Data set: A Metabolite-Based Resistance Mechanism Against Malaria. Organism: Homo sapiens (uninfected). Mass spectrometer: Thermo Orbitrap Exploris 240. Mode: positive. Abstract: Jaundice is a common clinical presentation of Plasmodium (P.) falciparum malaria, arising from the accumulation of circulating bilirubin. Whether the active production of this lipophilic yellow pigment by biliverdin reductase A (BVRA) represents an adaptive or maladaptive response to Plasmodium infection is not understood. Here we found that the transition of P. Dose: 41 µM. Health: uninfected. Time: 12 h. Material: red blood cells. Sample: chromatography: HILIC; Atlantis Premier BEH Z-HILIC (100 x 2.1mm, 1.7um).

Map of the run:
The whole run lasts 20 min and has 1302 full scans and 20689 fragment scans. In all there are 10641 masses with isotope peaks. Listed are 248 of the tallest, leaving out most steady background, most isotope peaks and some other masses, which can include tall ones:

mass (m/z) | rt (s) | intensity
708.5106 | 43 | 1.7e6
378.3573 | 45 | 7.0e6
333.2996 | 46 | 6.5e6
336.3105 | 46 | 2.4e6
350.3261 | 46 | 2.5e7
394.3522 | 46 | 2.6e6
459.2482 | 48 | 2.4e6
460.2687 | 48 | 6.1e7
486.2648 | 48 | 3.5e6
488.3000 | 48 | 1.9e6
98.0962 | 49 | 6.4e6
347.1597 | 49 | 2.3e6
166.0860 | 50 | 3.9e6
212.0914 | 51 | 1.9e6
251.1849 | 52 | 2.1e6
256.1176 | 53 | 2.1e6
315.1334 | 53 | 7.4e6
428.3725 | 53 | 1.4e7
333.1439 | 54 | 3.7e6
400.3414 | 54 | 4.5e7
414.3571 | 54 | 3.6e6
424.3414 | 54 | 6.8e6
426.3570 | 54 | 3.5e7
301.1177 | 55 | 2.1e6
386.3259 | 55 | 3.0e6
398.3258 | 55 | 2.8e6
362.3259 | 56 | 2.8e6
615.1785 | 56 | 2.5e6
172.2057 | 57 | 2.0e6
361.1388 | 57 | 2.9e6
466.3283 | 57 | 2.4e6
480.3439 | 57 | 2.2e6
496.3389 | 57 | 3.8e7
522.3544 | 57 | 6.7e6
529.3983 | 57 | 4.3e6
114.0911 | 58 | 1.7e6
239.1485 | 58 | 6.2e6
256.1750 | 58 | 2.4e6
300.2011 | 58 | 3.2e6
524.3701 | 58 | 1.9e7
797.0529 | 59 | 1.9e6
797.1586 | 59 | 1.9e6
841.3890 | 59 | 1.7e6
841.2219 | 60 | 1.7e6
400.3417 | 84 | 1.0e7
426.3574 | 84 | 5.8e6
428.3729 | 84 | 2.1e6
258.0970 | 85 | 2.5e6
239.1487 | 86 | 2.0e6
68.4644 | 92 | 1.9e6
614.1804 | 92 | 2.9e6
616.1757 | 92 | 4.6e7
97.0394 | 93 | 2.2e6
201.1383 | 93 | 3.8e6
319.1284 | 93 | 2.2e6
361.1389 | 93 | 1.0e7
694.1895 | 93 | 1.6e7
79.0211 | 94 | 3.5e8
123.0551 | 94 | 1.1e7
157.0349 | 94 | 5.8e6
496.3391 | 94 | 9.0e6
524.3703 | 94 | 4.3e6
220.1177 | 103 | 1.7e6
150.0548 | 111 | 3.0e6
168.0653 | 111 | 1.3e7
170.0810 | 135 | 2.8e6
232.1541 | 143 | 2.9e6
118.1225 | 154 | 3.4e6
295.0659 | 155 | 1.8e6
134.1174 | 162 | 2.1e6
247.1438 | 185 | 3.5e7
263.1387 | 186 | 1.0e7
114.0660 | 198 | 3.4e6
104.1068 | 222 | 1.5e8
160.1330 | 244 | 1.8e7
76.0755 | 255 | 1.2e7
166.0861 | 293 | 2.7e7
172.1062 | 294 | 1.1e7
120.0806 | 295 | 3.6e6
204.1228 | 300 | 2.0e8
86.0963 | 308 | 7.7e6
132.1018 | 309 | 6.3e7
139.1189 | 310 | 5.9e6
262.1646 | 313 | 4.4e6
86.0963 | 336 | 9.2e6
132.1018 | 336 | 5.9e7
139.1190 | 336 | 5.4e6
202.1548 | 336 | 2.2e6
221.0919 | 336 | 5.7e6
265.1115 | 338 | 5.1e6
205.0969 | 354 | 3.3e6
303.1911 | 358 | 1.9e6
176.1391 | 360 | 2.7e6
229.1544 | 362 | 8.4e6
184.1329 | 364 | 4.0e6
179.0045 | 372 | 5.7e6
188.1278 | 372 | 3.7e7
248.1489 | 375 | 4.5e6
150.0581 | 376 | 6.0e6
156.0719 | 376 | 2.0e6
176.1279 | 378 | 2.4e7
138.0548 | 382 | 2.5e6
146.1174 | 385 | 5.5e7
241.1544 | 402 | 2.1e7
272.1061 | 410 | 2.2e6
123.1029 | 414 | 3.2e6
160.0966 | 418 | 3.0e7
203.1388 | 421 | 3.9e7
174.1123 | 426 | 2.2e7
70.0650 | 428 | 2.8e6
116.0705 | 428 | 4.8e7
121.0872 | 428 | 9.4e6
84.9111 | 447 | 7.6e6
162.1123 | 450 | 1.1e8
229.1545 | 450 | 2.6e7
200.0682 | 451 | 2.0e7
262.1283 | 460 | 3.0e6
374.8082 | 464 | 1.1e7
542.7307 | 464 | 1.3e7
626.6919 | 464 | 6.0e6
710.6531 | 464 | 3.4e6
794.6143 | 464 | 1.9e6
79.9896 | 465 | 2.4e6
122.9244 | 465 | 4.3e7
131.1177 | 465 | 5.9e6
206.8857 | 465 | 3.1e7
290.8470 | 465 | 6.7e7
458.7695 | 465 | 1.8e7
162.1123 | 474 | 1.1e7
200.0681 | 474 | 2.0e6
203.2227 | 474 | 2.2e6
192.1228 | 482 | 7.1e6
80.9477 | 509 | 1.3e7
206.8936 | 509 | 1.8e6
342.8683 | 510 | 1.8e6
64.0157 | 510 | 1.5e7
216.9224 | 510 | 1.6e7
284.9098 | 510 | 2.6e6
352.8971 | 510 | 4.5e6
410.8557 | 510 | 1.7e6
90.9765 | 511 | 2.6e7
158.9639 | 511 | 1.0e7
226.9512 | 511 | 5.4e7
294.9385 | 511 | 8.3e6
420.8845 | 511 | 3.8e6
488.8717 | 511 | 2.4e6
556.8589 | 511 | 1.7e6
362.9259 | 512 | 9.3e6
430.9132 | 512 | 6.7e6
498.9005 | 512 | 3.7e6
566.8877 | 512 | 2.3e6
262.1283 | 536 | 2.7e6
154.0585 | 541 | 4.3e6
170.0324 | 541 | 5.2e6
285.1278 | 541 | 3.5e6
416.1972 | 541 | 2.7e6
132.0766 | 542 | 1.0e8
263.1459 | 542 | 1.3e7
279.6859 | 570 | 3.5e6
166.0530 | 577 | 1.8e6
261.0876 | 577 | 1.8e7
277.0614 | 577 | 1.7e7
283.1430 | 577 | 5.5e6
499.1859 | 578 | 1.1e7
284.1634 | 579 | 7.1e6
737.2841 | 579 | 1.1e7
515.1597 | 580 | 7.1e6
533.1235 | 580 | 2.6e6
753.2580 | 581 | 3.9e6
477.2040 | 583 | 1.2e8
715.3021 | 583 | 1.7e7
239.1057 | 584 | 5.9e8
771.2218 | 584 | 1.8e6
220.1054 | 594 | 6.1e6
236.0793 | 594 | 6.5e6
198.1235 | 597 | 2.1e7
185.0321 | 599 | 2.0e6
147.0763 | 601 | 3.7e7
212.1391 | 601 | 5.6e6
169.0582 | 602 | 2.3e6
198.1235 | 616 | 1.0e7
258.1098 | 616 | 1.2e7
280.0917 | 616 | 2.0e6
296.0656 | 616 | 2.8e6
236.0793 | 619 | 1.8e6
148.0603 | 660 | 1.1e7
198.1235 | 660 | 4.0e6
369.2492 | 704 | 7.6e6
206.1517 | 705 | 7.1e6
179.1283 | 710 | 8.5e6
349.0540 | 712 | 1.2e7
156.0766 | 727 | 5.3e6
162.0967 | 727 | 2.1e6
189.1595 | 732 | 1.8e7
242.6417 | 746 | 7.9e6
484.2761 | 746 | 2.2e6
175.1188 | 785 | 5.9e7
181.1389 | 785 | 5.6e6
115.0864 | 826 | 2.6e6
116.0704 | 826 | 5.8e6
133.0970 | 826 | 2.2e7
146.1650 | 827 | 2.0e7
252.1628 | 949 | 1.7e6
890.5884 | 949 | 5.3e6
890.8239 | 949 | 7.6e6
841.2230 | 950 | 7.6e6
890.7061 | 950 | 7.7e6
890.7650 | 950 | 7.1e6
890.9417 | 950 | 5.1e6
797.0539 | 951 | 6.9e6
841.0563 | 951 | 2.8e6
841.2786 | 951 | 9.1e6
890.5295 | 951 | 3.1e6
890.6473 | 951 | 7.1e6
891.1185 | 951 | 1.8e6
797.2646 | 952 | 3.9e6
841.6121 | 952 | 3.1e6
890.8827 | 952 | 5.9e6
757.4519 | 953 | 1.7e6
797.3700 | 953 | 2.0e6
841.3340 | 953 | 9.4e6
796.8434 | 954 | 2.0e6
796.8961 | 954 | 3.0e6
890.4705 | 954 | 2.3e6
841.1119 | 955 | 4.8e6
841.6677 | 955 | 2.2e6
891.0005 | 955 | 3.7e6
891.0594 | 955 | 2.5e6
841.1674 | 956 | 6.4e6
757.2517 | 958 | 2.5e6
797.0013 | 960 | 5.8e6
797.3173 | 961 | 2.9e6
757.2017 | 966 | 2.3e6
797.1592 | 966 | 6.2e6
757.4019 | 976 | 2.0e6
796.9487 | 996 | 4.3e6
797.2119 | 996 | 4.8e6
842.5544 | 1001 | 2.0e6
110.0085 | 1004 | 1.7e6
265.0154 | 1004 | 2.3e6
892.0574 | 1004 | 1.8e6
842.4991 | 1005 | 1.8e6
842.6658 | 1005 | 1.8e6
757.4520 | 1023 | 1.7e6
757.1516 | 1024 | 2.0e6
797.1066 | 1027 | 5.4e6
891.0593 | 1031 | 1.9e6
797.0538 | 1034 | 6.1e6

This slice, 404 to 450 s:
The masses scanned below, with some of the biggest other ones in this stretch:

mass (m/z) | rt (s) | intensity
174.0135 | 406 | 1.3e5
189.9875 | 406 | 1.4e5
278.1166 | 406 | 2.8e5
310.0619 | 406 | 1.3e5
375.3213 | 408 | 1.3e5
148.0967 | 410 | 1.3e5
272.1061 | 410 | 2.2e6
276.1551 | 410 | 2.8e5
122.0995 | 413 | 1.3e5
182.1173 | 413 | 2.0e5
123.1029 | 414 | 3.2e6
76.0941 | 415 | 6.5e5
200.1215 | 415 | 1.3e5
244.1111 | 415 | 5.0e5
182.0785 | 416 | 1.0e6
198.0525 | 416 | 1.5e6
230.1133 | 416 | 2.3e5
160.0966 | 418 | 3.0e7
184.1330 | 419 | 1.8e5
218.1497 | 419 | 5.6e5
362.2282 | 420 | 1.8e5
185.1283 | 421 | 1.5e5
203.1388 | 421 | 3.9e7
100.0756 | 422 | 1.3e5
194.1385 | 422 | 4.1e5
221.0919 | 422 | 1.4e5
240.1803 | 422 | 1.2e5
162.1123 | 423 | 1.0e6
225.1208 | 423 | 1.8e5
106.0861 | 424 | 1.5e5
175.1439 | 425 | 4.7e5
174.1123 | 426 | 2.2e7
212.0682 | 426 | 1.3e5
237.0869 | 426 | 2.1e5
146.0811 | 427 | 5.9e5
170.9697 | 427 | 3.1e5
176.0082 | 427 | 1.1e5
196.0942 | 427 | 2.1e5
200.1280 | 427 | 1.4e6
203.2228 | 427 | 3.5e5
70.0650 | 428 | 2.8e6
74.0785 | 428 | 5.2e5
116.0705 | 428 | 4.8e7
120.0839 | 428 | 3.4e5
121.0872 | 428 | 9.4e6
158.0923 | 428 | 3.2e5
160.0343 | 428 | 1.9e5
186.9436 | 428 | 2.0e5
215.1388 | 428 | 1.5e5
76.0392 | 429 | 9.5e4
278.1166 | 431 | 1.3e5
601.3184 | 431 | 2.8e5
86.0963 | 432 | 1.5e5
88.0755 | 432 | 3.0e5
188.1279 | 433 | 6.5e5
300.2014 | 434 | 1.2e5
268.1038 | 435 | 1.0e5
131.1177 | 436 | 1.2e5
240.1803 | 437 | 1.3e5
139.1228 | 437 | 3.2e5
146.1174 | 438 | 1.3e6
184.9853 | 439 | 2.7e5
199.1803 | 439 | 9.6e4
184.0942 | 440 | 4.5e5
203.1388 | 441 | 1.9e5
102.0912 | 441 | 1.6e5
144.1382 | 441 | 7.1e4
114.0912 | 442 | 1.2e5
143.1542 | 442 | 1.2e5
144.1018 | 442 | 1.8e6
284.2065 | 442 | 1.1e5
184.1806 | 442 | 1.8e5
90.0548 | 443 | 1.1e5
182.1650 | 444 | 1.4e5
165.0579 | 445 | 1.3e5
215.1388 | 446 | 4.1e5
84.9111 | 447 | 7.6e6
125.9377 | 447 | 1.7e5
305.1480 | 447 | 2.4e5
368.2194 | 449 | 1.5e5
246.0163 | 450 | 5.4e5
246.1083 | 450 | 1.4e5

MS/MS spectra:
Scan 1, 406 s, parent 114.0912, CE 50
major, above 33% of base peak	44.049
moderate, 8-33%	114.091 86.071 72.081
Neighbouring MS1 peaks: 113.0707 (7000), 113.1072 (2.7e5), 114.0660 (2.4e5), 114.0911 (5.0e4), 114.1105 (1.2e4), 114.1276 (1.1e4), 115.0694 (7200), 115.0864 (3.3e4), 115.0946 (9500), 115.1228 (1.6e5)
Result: Ion formula C6H12NO+; adduct and structure open. Possibly formed in the source.
Peaks: 114.091: C6H12NO+ (precursor); 72.081: C4H10N+ (loss of C2H2O); 44.049: C2H6N+ (loss of C4H6O)

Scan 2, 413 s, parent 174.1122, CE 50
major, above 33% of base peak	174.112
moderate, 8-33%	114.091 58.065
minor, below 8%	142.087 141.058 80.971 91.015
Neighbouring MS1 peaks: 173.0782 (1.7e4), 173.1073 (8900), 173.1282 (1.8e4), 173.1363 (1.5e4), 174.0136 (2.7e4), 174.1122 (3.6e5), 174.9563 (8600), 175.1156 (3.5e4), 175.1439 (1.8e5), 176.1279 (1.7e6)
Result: Ion formula C8H16NO3+; adduct and structure open.
Peaks: 174.112: C8H16NO3+ (precursor); 142.087: C7H12NO2+ (loss of CH4O); 114.091: C6H12NO+ (loss of C2H4O2); 58.065: C3H8N+
Candidates for C8H16NO3 [M]+, with the chance of each: COC(=O)C1CC(O)C[N+]1(C)C (in silico): 12%; COC(=O)C1C(O)CC[N+]1(C)C (in silico): 7%; none of these: 81%

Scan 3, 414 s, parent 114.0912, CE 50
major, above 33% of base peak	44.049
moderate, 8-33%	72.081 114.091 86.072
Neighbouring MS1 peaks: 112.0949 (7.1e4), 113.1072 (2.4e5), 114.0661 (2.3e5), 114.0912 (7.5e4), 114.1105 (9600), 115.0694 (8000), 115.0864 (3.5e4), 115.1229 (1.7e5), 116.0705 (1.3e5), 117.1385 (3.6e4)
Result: Ion formula C6H12NO+; adduct and structure open.
Peaks: 114.091: C6H12NO+ (precursor); 72.081: C4H10N+ (loss of C2H2O); 44.049: C2H6N+ (loss of C4H6O)

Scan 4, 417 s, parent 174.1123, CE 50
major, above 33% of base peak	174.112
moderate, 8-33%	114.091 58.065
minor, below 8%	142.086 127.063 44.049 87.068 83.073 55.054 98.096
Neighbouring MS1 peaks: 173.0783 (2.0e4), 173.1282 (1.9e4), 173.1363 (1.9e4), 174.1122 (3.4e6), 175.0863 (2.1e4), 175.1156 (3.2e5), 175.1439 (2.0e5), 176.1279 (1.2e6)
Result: Ion formula C8H16NO3+; adduct and structure open.
Peaks: 174.112: C8H16NO3+ (precursor); 142.086: C7H12NO2+ (loss of CH4O); 114.091: C6H12NO+ (loss of C2H4O2); 58.065: C3H8N+; 44.049: C2H6N+

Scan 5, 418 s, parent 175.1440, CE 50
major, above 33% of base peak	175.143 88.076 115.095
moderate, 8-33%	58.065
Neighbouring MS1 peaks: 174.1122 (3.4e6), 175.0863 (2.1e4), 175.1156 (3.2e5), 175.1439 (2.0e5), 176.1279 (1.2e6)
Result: Ion formula C8H19N2O2+; adduct and structure open.
Peaks: 175.143: C8H19N2O2+ (precursor); 88.076: C4H10NO+ (loss of C4H9NO); 58.065: C3H8N+

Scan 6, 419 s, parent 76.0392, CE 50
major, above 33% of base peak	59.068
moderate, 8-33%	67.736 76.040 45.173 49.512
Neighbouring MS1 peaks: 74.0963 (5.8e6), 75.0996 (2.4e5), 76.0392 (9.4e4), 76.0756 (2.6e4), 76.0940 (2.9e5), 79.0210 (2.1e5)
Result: Tentative composition C2H6NO2+. This scan alone may not settle the call. The spectrum may be mixed.

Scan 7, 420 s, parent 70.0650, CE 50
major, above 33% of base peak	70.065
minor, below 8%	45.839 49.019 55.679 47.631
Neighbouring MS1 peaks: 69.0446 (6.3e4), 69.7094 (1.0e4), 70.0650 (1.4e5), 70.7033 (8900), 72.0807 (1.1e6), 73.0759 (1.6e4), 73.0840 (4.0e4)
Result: Ion formula C4H8N+; adduct and structure open. Possibly formed in the source.

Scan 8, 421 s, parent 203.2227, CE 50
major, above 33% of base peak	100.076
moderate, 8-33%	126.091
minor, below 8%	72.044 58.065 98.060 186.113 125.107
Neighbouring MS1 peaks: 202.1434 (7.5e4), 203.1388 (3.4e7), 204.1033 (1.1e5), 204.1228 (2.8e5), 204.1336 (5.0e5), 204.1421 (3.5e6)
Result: Tentative composition C10H27N4+. The spectrum may be mixed.

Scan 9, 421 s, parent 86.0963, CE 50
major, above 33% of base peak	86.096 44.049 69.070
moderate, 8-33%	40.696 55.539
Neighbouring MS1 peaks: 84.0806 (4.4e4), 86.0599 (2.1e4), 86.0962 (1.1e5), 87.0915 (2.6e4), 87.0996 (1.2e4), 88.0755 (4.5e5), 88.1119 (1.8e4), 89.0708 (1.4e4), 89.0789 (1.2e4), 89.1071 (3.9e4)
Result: Ion formula C5H12N+; adduct and structure open. Possibly formed in the source.
Peaks: 86.096: C5H12N+ (precursor); 69.070: C5H9+ (loss of NH3); 44.049: C2H6N+ (loss of C3H6)

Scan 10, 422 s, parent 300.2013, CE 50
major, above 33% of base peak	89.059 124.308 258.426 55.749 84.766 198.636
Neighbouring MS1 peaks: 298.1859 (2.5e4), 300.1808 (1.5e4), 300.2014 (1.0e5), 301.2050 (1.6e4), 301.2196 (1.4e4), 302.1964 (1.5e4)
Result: Tentative composition C12H30NO7+. This ion alone may not settle the call. Much of the strong signal is not assigned to this ion.

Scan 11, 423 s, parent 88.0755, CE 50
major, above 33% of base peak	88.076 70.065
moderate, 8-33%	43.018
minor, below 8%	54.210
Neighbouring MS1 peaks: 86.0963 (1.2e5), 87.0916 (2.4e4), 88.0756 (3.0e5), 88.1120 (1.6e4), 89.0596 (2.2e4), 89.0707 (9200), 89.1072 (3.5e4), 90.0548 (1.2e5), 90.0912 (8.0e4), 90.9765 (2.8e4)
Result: Ion formula C4H10NO+; adduct and structure open. Possibly formed in the source.
Peaks: 88.076: C4H10NO+ (precursor); 70.065: C4H8N+ (loss of H2O); 43.018: C2H3O+ (loss of C2H7N)

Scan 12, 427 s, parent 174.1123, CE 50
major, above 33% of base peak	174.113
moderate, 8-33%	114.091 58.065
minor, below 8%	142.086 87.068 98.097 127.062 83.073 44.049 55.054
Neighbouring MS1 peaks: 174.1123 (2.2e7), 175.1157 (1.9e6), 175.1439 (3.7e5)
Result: Ion formula C8H16NO3+; adduct and structure open.
Peaks: 174.113: C8H16NO3+ (precursor); 142.086: C7H12NO2+ (loss of CH4O); 114.091: C6H12NO+ (loss of C2H4O2); 98.097: C6H12N+ (loss of C2H4O3); 58.065: C3H8N+
Candidates for C8H16NO3 [M]+, with the chance of each: COC(=O)C1CC(O)C[N+]1(C)C (in silico): 12%; COC(=O)C1C(O)CC[N+]1(C)C (in silico): 7%; none of these: 81%

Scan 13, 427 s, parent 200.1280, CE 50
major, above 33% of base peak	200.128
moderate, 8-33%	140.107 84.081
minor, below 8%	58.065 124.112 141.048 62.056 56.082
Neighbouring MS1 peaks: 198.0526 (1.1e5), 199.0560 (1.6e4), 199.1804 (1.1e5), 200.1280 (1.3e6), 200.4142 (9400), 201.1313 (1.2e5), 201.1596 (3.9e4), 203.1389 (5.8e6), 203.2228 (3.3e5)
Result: Ion formula C10H18NO3+; adduct and structure open.
Peaks: 200.128: C10H18NO3+ (precursor); 140.107: C8H14NO+ (loss of C2H4O2); 124.112: C8H14N+ (loss of C2H4O3); 84.081: C5H10N+; 58.065: C3H8N+

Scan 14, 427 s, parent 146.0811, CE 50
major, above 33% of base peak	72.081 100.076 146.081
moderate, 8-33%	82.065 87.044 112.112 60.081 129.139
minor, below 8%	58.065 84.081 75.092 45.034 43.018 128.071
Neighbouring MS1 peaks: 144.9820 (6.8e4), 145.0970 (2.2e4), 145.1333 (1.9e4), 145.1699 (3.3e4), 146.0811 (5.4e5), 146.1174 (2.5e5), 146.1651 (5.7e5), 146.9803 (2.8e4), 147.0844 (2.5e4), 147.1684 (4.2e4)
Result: Ion C6H12NO3+, likely [M+H]+ of C6H11NO3; structure open. Class: Carboxylic acids and derivatives.
Peaks: 146.081: C6H12NO3+ (precursor); 100.076: C5H10NO+ (loss of CH2O2); 87.044: C4H7O2+ (loss of C2H5NO); 84.081: C5H10N+ (loss of CH2O3); 82.065: C5H8N+ (loss of CH2O2 + H2O); 72.081: C4H10N+ (loss of C2H2O3); 60.081: C3H10N+ (loss of C3H2O3); 58.065: C3H8N+ (loss of C3H4O3); 45.034: C2H5O+; 43.018: C2H3O+
Candidates for C6H11NO3 [M+H]+, with the chance of each: 3-amino-4-methyl-2-oxopentanoic acid, CC(C)C(N)C(=O)C(=O)O: 10%; CN1CC(O)CC1C(=O)O: 7%; O=C(O)C1CCC(O)CN1: 5%; N-Isobutyrylglycine, CC(C)C(=O)NCC(=O)O: 3%; none of these: 75%

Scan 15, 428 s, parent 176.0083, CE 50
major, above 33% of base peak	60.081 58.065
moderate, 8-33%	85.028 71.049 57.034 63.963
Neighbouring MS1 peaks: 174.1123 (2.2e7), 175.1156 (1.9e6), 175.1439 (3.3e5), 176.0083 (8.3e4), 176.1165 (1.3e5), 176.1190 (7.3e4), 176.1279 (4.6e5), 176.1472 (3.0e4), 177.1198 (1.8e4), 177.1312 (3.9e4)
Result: Formula: undetermined. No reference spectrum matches. The spectrum may be mixed.

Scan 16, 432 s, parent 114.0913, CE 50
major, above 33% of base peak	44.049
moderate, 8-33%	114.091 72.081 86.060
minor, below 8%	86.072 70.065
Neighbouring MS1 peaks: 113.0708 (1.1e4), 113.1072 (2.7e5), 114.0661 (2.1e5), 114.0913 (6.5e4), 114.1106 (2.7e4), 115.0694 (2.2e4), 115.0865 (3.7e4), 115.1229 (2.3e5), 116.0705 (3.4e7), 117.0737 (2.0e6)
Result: Ion formula C6H12NO+; adduct and structure open.
Peaks: 114.091: C6H12NO+ (precursor); 86.060: C4H8NO+ (loss of C2H4); 72.081: C4H10N+ (loss of C2H2O); 70.065: C4H8N+ (loss of C2H4O); 44.049: C2H6N+ (loss of C4H6O)

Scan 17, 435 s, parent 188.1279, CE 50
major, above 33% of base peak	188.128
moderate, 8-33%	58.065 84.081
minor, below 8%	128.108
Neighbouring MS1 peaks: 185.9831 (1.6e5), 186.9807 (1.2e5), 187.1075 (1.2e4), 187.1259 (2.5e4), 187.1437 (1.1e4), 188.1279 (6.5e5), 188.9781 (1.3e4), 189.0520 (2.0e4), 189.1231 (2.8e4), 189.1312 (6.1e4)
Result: Ion formula C9H18NO3+; adduct and structure open.
Peaks: 188.128: C9H18NO3+ (precursor); 128.108: C7H14NO+ (loss of C2H4O2); 84.081: C5H10N+; 58.065: C3H8N+
Candidates for C9H18NO3 [M]+, with the chance of each: CC(=O)OC1CC[N+](C)(C)CCO1 (in silico): 14%; none of these: 86%

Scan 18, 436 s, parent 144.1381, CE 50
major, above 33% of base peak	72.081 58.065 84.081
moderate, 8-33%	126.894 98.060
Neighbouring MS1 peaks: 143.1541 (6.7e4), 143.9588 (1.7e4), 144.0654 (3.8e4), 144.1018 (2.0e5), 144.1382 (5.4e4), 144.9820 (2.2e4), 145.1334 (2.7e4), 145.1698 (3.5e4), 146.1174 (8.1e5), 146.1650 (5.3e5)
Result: Ion C8H18NO+, likely [M+H]+ of C8H17NO; structure open.
Peaks: 84.081: C5H10N+ (loss of C3H8O); 72.081: C4H10N+ (loss of C4H8O); 58.065: C3H8N+ (loss of C5H10O)

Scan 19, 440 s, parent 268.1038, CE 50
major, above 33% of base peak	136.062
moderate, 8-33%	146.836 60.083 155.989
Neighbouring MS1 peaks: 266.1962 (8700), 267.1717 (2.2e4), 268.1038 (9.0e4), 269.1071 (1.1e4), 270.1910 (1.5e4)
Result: Ion formula C10H14N5O4+; adduct and structure open.
Peaks: 136.062: C5H6N5+
Candidates for C10H13N5O4 [M+H]+, with the chance of each: 2-(hydroxymethyl)-5-(2-imino-1H-purin-9-yl)oxolane-3,4-diol, N=c1nc2c(c[nH]1)ncn2C1OC(CO)C(O)C1O: 16%; Adenosine, Nc1ncnc2c1ncn2C1OC(CO)C(O)C1O: 6%; 2-(6-aminopurin-9-yl)oxane-3,4,5-triol, Nc1ncnc2c1ncn2C1OCC(O)C(O)C1O: 5%; none of these: 73%

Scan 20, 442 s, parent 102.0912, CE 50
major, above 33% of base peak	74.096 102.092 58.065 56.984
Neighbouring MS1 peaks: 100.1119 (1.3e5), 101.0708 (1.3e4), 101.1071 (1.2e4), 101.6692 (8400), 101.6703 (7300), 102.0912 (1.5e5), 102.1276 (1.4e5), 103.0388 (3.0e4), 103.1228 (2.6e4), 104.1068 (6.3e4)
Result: Ion formula C5H12NO+; adduct and structure open. Possibly formed in the source.
Peaks: 102.092: C5H12NO+ (precursor); 74.096: C4H12N+ (loss of CO); 58.065: C3H8N+ (loss of C2H4O)

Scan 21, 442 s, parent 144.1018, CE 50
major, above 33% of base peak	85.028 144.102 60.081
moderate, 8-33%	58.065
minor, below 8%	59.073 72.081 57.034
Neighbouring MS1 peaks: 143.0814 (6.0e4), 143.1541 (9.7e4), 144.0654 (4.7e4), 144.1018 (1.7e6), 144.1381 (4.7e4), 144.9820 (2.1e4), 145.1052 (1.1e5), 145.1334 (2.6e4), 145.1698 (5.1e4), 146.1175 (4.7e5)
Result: Ion formula C7H14NO2+; adduct and structure open.
Peaks: 144.102: C7H14NO2+ (precursor); 85.028: C4H5O2+ (loss of C3H9N); 72.081: C4H10N+ (loss of C3H4O2); 60.081: C3H10N+ (loss of C4H4O2); 58.065: C3H8N+ (loss of C4H6O2)

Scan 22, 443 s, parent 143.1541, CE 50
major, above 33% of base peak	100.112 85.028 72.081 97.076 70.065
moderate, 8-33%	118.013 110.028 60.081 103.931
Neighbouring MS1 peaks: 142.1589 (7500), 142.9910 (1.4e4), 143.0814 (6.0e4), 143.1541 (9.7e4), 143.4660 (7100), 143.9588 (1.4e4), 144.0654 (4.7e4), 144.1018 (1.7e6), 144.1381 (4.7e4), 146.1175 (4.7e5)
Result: Ion formula C8H19N2+; adduct and structure open.
Peaks: 100.112: C6H14N+ (loss of C2H5N); 72.081: C4H10N+ (loss of C4H9N); 70.065: C4H8N+ (loss of C4H11N); 60.081: C3H10N+ (loss of C5H9N)

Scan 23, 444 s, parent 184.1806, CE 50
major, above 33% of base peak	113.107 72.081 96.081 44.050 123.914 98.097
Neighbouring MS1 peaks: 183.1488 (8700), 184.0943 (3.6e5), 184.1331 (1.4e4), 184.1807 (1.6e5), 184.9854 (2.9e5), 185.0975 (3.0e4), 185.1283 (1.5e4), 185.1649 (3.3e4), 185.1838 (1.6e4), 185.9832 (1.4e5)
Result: Ion C10H22N3+, likely [M+H]+ of C10H21N3; structure open. The spectrum may be mixed.
Peaks: 113.107: C6H13N2+ (loss of C4H9N); 98.097: C6H12N+ (loss of C4H10N2); 96.081: C6H10N+ (loss of C4H12N2); 72.081: C4H10N+; 44.050: C2H6N+
Candidates for C10H21N3 [M+H]+, with the chance of each: N'-(3,4,5,6-tetrahydro-2H-azepin-7-yl)butane-1,4-diamine, NCCCCNC1=NCCCCC1: 18%; none of these: 82%

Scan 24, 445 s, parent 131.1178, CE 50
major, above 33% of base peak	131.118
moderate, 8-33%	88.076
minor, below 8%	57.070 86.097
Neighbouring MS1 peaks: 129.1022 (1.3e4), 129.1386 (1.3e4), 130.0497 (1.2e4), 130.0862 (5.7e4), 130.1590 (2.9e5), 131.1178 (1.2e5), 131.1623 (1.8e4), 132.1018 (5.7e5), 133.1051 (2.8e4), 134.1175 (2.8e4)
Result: Ion C6H15N2O+, likely [M+H]+ of C6H14N2O; structure open.
Peaks: 131.118: C6H15N2O+ (precursor); 88.076: C4H10NO+ (loss of C2H5N); 86.097: C5H12N+ (loss of CH3NO); 57.070: C4H9+ (loss of C2H6N2O)

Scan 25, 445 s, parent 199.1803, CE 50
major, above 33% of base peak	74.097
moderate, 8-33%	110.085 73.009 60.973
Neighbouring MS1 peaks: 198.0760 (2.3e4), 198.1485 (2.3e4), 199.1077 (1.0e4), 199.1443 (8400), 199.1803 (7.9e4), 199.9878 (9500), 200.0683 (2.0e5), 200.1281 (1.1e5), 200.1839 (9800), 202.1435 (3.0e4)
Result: Tentative composition C11H23N2O+.
Peaks: 74.097: C4H12N+

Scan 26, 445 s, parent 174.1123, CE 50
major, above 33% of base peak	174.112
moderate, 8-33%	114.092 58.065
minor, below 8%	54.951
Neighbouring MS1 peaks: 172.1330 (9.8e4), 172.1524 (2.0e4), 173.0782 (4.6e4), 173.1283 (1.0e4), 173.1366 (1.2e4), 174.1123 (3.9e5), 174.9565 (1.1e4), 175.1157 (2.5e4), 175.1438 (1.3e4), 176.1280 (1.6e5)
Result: Ion C8H16NO3+, likely [M+H]+ of C8H15NO3; structure open.
Peaks: 174.112: C8H16NO3+ (precursor); 114.092: C6H12NO+ (loss of C2H4O2); 58.065: C3H8N+
Candidates for C8H15NO3 [M+H]+, with the chance of each: 6-Acetamidohexanoic acid, CC(=O)NCCCCCC(=O)O: 31%; none of these: 69%

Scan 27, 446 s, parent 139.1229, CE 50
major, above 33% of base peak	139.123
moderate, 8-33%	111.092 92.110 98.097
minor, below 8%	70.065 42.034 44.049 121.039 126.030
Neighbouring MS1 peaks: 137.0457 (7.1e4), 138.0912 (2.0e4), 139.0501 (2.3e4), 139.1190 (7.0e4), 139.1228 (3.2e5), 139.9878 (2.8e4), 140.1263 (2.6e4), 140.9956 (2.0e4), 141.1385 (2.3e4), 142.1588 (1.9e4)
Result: Ion formula C8H15N2+; adduct and structure open.
Peaks: 139.123: C8H15N2+ (precursor); 111.092: C6H11N2+ (loss of C2H4); 98.097: C6H12N+ (loss of C2H3N); 70.065: C4H8N+ (loss of C4H7N); 44.049: C2H6N+ (loss of C6H9N); 42.034: C2H4N+ (loss of C6H11N)

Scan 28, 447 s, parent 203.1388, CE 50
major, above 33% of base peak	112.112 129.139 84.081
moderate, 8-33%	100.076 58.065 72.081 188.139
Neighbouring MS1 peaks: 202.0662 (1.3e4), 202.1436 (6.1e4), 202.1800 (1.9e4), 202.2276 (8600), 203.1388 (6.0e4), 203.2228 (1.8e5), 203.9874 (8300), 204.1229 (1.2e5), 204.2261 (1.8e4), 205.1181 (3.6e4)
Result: Tentatively N-Acetylisoputreanine, CC(=O)NCCCNCCCC(=O)O (C9H18N2O3, [M+H]+). Class: Carboxylic acids and derivatives. The spectrum may be mixed.
Peaks: 129.139: C7H17N2+ (loss of C2H2O3); 112.112: C7H14N+ (loss of C2H5NO3); 100.076: C5H10NO+; 84.081: C5H10N+; 72.081: C4H10N+; 58.065: C3H8N+
Candidates for C9H18N2O3 [M+H]+, with the chance of each: N-Acetylisoputreanine, CC(=O)NCCCNCCCC(=O)O: 54%; none of these: 46%

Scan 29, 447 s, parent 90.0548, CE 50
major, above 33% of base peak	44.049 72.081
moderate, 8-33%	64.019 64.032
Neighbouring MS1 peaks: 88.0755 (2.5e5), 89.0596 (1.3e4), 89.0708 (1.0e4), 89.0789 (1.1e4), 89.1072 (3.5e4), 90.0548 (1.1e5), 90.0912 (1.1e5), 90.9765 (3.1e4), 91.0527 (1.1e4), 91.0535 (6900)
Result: Ion C3H8NO2+, likely [M+H]+ of C3H7NO2; structure open. Class: Carboxylic acids and derivatives.
Peaks: 44.049: C2H6N+ (loss of CH2O2)
Candidates for C3H7NO2 [M+H]+, with the chance of each: Alanine, CC(N)C(=O)O: 21%; Sarcosine, CNCC(=O)O: 7%; none of these: 72%

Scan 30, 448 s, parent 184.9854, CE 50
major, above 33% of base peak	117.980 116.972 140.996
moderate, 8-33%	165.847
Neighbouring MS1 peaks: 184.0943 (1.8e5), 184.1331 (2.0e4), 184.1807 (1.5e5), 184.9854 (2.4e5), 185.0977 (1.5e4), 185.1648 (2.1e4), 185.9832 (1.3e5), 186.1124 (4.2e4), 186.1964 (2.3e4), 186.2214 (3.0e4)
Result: Likely inorganic or metal-containing ion.

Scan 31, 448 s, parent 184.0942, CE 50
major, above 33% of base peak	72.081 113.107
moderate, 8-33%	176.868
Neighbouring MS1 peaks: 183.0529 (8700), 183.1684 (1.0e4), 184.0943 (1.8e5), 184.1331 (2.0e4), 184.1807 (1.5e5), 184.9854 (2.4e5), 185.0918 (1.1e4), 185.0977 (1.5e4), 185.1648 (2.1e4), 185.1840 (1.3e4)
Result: Ion C7H15NNaO3+, likely [M+Na]+ of C7H15NO3; structure open. This scan alone may not settle the call.
Peaks: 72.081: C4H10N+

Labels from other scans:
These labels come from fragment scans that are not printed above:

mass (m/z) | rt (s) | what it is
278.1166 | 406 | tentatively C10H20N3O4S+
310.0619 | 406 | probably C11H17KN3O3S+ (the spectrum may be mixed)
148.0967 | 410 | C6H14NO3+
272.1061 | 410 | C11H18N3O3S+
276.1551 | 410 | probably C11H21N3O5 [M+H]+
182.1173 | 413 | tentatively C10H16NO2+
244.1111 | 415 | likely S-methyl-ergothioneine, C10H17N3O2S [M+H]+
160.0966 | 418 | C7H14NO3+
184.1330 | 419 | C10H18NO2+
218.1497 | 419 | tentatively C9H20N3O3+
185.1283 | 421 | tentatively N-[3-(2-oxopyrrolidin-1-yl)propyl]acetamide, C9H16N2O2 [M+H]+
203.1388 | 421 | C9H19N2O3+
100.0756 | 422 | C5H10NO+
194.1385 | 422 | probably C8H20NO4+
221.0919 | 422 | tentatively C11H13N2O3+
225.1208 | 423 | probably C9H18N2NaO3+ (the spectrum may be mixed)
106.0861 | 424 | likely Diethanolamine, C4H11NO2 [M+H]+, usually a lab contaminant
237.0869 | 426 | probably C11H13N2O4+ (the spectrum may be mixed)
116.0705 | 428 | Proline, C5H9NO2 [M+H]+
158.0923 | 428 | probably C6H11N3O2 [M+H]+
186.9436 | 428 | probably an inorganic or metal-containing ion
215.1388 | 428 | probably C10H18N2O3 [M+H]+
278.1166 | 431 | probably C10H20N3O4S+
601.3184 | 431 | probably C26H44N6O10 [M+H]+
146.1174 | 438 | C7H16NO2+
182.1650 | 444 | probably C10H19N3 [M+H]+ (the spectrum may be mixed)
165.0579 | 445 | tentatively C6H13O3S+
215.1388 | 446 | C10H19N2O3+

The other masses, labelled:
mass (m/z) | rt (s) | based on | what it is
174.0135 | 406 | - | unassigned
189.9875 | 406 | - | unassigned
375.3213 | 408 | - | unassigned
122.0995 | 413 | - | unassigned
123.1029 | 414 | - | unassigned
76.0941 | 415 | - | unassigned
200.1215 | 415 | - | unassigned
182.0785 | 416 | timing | probably [M+Na]+ of the molecule that gives 160.0966 (C7H13NO3)
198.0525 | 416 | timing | probably [M+K]+ of the molecule that gives 160.0966 (C7H13NO3)
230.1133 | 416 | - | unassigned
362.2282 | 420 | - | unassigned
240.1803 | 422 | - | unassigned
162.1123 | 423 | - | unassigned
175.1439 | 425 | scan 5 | C8H19N2O2+
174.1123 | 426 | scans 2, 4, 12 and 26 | probably C8H15NO3 [M+H]+
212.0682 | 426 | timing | probably [M+K]+ of the molecule that gives 174.1123 (C8H15NO3)
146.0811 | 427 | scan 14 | probably C6H11NO3 [M+H]+
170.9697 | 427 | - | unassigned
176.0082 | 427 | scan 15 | unassigned
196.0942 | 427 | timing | probably [M+Na]+ of the molecule that gives 174.1123 (C8H15NO3)
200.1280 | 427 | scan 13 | C10H18NO3+
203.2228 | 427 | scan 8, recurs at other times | tentatively C10H27N4+ (the spectrum may be mixed) (perhaps background, or a peak's tail)
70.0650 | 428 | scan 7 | probably C4H8N+
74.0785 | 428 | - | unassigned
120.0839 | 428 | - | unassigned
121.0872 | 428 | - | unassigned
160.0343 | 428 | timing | probably [M+2Na-H]+ of the molecule that gives 116.0705 (Proline)
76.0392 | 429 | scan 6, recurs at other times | tentatively C2H6NO2+ (the spectrum may be mixed) (perhaps background, or a peak's tail)
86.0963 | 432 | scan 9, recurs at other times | C5H12N+ (perhaps background, or a peak's tail)
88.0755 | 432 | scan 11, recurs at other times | C4H10NO+ (perhaps background, or a peak's tail)
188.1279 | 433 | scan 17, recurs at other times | C9H18NO3+ (perhaps background, or a peak's tail)
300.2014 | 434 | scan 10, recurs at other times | tentatively C12H30NO7+ (the spectrum may be mixed) (perhaps background, or a peak's tail)
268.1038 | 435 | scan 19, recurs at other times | C10H14N5O4+ (perhaps background, or a peak's tail)
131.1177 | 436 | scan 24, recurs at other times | probably C6H14N2O [M+H]+ (perhaps background, or a peak's tail)
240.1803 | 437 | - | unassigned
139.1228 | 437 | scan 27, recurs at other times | C8H15N2+ (perhaps background, or a peak's tail)
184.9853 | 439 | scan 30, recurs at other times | probably an inorganic or metal-containing ion (perhaps background, or a peak's tail)
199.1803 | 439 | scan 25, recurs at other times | tentatively C11H23N2O+ (perhaps background, or a peak's tail)
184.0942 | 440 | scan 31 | probably C7H15NO3 [M+Na]+
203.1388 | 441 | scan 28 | tentatively N-Acetylisoputreanine, C9H18N2O3 [M+H]+ (the spectrum may be mixed)
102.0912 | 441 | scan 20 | C5H12NO+
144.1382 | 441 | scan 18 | probably C8H17NO [M+H]+
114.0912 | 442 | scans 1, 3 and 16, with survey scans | probably an isotope peak of 112.0949, and not the ion that its scan alone suggests
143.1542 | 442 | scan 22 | C8H19N2+
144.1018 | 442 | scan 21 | C7H14NO2+
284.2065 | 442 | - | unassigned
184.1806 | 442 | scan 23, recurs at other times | probably C10H21N3 [M+H]+ (the spectrum may be mixed) (perhaps background, or a peak's tail)
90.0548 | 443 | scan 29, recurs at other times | probably C3H7NO2 [M+H]+ (perhaps background, or a peak's tail)
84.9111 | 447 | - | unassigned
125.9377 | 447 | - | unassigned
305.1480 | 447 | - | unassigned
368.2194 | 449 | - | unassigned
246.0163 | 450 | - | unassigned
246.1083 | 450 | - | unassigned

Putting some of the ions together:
- At 418 s, 3 masses probably come from one molecule, C7H13NO3: 160.0966 [M+H]+, 182.0785 [M+Na]+ and 198.0525 [M+K]+.
- At 426 s, 3 masses probably come from one molecule, C8H15NO3: 174.1123 [M+H]+, 196.0942 [M+Na]+ and 212.0682 [M+K]+.
- At 428 s, 2 masses probably come from one molecule, Proline (C5H9NO2): 116.0705 [M+H]+ and 160.0343 [M+2Na-H]+.